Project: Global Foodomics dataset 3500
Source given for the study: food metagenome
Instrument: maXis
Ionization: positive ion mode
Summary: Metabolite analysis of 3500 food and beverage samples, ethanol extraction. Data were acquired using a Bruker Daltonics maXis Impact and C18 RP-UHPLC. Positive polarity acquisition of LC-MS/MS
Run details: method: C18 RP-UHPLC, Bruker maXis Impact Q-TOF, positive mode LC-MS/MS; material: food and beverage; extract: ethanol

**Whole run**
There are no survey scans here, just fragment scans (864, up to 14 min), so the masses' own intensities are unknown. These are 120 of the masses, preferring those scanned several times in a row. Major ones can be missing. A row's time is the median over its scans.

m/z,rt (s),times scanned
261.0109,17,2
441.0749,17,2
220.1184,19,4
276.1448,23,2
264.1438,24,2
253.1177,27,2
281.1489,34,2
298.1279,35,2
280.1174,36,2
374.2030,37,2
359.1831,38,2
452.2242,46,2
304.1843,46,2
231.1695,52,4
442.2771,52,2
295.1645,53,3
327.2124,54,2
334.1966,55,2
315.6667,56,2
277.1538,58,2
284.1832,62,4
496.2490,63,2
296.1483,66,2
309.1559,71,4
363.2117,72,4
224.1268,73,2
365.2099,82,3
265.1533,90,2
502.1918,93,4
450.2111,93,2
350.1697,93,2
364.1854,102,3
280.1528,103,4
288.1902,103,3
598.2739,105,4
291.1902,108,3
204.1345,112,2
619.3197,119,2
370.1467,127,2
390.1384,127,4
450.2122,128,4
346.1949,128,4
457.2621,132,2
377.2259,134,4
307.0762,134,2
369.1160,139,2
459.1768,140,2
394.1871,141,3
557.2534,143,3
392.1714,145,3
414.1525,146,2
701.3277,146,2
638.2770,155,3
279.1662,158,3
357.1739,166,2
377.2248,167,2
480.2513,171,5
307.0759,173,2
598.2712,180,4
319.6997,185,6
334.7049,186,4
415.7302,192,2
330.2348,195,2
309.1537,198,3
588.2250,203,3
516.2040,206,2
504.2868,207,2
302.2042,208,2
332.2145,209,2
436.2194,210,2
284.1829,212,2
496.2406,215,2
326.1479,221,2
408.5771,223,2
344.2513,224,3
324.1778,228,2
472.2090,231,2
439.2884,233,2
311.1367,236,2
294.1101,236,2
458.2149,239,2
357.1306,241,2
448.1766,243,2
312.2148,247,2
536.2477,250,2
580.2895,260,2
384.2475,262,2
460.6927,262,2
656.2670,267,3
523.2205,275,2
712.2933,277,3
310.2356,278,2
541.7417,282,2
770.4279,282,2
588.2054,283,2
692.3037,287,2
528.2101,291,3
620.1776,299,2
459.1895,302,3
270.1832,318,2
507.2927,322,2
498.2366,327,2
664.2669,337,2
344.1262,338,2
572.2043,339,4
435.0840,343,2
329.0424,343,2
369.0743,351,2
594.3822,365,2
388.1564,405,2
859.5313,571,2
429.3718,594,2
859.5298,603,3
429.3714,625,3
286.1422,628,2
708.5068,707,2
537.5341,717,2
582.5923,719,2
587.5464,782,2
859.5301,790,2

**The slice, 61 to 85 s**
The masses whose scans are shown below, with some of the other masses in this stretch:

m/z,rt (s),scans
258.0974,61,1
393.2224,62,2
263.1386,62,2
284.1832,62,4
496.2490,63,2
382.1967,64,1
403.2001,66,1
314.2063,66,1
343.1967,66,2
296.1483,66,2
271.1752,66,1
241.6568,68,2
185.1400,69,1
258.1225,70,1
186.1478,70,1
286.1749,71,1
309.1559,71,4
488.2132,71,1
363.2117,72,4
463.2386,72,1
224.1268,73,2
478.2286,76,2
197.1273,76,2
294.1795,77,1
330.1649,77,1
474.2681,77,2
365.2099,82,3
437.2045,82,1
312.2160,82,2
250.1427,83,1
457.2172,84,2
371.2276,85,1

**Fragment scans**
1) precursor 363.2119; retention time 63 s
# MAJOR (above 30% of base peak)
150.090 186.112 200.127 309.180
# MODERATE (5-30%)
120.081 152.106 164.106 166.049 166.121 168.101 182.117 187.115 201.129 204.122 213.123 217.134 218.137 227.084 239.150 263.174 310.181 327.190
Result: Losses from the precursor: 3 H2O to 309.180. Fragments: 309.180 C16H25N2O4+, 200.127 C10H18NO3+, 186.112 C9H16NO3+, 150.090 C9H12NO+. C16H31N2O7+; most likely C16H30N2O7 as [M+H]+. No structure assigned.

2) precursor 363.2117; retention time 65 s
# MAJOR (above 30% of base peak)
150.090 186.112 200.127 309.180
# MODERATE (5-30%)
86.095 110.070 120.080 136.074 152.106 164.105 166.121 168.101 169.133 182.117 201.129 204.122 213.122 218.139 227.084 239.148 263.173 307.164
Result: Losses from the precursor: 3 H2O to 309.180. Fragments: 200.127 C10H18NO3+, 186.112 C9H16NO3+, 150.090 C9H12NO+. C16H31N2O7+; most likely C16H30N2O7 as [M+H]+. No structure assigned.

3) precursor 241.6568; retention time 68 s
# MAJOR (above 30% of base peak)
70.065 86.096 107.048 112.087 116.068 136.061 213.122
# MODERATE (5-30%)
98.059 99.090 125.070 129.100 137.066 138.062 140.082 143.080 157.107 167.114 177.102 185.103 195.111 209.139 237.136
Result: Unassigned.

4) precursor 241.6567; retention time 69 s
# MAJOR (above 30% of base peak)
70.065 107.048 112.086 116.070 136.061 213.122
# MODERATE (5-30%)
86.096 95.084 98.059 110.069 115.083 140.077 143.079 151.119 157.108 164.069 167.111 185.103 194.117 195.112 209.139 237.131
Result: Not annotated.

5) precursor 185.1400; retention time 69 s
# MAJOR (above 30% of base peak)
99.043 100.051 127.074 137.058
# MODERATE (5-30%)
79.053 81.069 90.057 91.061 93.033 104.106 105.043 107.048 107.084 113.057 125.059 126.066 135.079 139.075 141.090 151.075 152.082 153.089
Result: Losses from the precursor: C3H9N to 126.066. Small ions: 104.106 C5H14NO+.

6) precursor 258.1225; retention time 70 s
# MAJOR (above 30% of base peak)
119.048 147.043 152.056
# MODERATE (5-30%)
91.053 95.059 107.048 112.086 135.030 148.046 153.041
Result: Peaks explained: 147.043 C9H7O2+, 119.048 C8H7O+, 112.086 C5H10N3+, 107.048 C7H7O+, 95.059 C5H7N2+, 91.053 C7H7+. C14H16N3O2+; most likely C14H15N3O2 as [M+H]+. No structure assigned.

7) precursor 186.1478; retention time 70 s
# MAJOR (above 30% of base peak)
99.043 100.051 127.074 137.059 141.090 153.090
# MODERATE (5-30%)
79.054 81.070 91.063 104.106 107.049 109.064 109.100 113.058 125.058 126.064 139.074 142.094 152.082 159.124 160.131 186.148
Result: Ion formula C10H20NO2+; adduct and structure open.

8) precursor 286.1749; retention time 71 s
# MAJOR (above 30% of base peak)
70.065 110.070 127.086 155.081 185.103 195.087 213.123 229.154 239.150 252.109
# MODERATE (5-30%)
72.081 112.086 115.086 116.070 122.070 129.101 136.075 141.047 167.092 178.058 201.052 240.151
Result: C13H24N3O4+; most likely C13H23N3O4 as [M+H]+. No structure assigned. A better scan would help confirm this.

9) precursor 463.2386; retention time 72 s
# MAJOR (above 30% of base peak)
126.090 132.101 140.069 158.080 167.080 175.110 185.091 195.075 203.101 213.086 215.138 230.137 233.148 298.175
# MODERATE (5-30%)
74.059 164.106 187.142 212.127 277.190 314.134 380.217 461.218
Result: Small ions: 74.059 C3H8NO+.

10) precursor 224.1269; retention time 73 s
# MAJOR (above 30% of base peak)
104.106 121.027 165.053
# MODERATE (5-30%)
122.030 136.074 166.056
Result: Losses from the precursor: C3H9N to 165.053. Assigned product ions: 165.053 C9H9O3+, 136.074 C8H10NO+, 121.027 C7H5O2+, 104.106 C5H14NO+. C12H18NO3+; most likely C12H18NO3 as [M]+. No structure assigned.
Chance of each structure for C12H18NO3 [M]+: 4-Hydroxybenzoylcholine, C[N+](C)(C)CCOC(=O)c1ccc(O)cc1: 0.13; something else: 0.87

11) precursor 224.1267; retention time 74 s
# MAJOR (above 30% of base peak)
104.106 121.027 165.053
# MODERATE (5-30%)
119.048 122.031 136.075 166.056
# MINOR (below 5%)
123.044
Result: Losses from the precursor: C3H9N to 165.053. C12H18NO3+; most likely C12H18NO3 as [M]+. No structure assigned.
Chance of each structure for C12H18NO3 [M]+: 4-Hydroxybenzoylcholine, C[N+](C)(C)CCOC(=O)c1ccc(O)cc1: 0.13; something else: 0.87

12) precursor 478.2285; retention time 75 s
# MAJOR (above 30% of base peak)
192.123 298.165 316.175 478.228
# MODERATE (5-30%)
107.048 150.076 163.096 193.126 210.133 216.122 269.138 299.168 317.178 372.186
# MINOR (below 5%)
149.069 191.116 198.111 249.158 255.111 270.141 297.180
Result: Losses from the precursor: C6H10O5 to 316.175, C6H12O6 to 298.165.

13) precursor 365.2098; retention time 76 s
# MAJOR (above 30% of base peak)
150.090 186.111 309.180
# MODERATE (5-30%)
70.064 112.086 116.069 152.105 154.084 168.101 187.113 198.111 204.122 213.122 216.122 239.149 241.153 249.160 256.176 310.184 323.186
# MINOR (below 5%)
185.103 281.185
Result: Small ions: 116.069 C5H10NO2+, 70.064 C4H8N+.

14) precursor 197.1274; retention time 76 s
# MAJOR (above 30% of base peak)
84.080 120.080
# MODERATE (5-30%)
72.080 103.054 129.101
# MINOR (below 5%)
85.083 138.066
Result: Peaks explained: 120.080 C8H10N+, 84.080 C5H10N+. [M+NH4]+ of C10H13NO2; a weak lead is Methyl l-phenylalaninate, COC(=O)C(N)Cc1ccccc1 or something close to it.
Chance of each structure for C10H13NO2 [M+NH4]+: Methyl l-phenylalaninate, COC(=O)C(N)Cc1ccccc1: 0.40; N-(2-hydroxy-2-phenylethyl)acetamide, CC(=O)NCC(O)c1ccccc1: 0.04; something else: 0.56

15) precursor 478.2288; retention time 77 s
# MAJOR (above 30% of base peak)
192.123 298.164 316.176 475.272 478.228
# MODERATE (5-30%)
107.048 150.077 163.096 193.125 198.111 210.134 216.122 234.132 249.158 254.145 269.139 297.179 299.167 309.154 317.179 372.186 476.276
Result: Losses from the precursor: C6H10O5 to 316.176, C6H12O6 to 298.164.

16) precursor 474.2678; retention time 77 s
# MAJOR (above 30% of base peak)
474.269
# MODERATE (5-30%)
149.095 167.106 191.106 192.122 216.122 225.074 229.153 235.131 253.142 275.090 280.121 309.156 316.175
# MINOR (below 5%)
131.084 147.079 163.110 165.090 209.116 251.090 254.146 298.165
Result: No annotation.

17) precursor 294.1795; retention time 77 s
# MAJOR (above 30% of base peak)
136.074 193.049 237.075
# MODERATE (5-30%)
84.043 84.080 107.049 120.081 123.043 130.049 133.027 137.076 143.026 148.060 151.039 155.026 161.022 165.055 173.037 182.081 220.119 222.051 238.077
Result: Small ions: 130.049 C5H8NO3+, 120.081 C8H10N+, 84.080 C5H10N+. Commonly read as 84.080 (lysine or pipecolate immonium), though other structures fit.

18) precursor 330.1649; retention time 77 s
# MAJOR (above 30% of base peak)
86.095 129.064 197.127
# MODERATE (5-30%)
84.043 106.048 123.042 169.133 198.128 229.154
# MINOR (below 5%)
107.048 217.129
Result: Assigned ions: 197.127 C10H17N2O2+, 129.064 C5H9N2O2+, 86.095 C5H12N+, 84.043 C4H6NO+. Ion formula C14H24N3O6+; adduct and structure open.
Chance of each structure: Glu-Ile-Ser, CCC(C)C(NC(=O)C(N)CCC(=O)O)C(=O)NC(CO)C(=O)O as [M+H-H2O]+: 0.09; CCC(C)C(NC(=O)C1CCC(=O)N1)C(=O)NC(CO)C(=O)O as [M+H]+ (in silico): 0.06; something else: 0.85

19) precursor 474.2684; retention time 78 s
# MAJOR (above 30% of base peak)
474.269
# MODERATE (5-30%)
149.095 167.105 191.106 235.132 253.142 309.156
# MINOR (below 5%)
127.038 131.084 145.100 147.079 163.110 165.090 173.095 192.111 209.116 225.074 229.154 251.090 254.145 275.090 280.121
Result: Small ions: 145.100 C11H13+, 131.084 C10H11+.

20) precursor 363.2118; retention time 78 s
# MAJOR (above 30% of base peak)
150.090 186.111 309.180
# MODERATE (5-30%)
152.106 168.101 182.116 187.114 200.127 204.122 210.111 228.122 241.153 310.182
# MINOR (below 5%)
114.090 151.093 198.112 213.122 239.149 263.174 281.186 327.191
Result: Losses from the precursor: 3 H2O to 309.180. Fragments: 309.180 C16H25N2O4+, 200.127 C10H18NO3+, 186.111 C9H16NO3+, 168.101 C9H14NO2+, 152.106 C9H14NO+, 150.090 C9H12NO+. C16H31N2O7+; most likely C16H30N2O7 as [M+H]+. No structure assigned.

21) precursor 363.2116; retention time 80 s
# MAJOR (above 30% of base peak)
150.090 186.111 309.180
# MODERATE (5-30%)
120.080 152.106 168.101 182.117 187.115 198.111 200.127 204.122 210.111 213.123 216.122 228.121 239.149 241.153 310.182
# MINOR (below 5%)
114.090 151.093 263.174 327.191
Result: Losses from the precursor: 3 H2O to 309.180. C16H31N2O7+; most likely C16H30N2O7 as [M+H]+. No structure assigned.

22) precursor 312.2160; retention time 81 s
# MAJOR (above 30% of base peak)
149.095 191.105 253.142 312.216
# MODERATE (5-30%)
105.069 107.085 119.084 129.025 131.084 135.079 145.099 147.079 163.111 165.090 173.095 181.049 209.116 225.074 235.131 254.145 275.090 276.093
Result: Fragments: 253.142 C14H21O4+, 149.095 C10H13O+, 147.079 C10H11O+, 135.079 C9H11O+. C17H30NO4+; most likely C17H30NO4 as [M]+. No structure assigned.
Chance of each structure for C17H30NO4 [M]+: C[N+](C)(C)CCOC(=O)CC1CCC(=O)C1CC=CCCO (in silico): 0.11; something else: 0.89

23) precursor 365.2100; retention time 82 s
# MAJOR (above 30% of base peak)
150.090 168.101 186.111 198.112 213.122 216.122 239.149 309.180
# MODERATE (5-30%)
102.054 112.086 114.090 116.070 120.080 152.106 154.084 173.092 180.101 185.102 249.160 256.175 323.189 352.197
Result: Small ions: 120.080 C8H10N+, 116.070 C5H10NO2+, 102.054 C4H8NO2+.

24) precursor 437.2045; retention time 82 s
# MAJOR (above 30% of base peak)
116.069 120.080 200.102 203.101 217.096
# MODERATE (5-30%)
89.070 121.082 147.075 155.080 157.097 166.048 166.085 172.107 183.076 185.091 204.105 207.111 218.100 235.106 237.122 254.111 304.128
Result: Fragments: 217.096 C12H13N2O2+, 120.080 C8H10N+, 116.069 C5H10NO2+. C20H29N4O7+; most likely C20H28N4O7 as [M+H]+. No structure assigned.
Chance of each structure for C20H28N4O7 [M+H]+: NC(Cc1ccccc1)C(=O)NC(CO)C(=O)NC(CO)C(=O)N1CCCC1C(=O)O (in silico): 0.16; something else: 0.84

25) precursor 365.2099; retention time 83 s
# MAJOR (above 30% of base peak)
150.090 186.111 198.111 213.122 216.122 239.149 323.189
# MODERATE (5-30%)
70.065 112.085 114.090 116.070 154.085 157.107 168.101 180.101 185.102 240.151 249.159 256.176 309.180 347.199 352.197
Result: Losses from the precursor: H2O to 347.199. Small ions: 116.070 C5H10NO2+, 70.065 C4H8N+.

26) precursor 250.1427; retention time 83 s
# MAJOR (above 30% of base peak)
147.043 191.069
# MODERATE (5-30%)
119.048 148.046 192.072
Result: Losses from the precursor: C3H9N to 191.069. Assigned ions: 191.069 C11H11O3+, 147.043 C9H7O2+, 119.048 C8H7O+. Likely 4-Coumaroylcholine, C[N+](C)(C)CCOC(=O)C=Cc1ccc(O)cc1 or a close isomer (C14H20NO3, [M]+).
Chance of each structure for C14H20NO3 [M]+: 4-Coumaroylcholine, C[N+](C)(C)CCOC(=O)C=Cc1ccc(O)cc1: 0.31; something else: 0.69

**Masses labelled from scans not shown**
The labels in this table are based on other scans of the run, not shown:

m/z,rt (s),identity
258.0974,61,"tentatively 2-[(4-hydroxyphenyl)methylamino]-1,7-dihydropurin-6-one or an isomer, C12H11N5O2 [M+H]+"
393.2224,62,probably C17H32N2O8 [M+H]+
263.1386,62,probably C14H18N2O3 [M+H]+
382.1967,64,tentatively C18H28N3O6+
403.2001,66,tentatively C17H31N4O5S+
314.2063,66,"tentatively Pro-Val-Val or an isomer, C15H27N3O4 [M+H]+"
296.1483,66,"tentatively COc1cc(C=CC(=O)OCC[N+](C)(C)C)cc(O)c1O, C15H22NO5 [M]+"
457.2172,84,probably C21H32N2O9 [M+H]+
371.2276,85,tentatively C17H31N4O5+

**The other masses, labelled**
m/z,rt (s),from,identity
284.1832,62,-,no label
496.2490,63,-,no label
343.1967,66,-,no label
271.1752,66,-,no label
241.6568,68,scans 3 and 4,no label
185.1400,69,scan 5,no label
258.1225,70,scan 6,probably C14H15N3O2 [M+H]+
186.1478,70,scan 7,C10H20NO2+
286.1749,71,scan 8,probably C13H23N3O4 [M+H]+
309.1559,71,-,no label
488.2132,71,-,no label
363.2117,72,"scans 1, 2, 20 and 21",probably C16H30N2O7 [M+H]+
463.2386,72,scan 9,no label
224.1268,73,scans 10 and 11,probably C12H18NO3 [M]+
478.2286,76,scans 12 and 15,no label
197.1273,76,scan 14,"tentatively Methyl l-phenylalaninate or an isomer, C10H13NO2 [M+NH4]+"
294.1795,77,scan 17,no label
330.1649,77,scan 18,C14H24N3O6+
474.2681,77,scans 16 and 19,no label
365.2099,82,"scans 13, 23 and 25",no label
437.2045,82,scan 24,probably C20H28N4O7 [M+H]+
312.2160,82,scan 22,probably C17H30NO4 [M]+
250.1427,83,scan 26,"likely 4-Coumaroylcholine or an isomer, C14H20NO3 [M]+"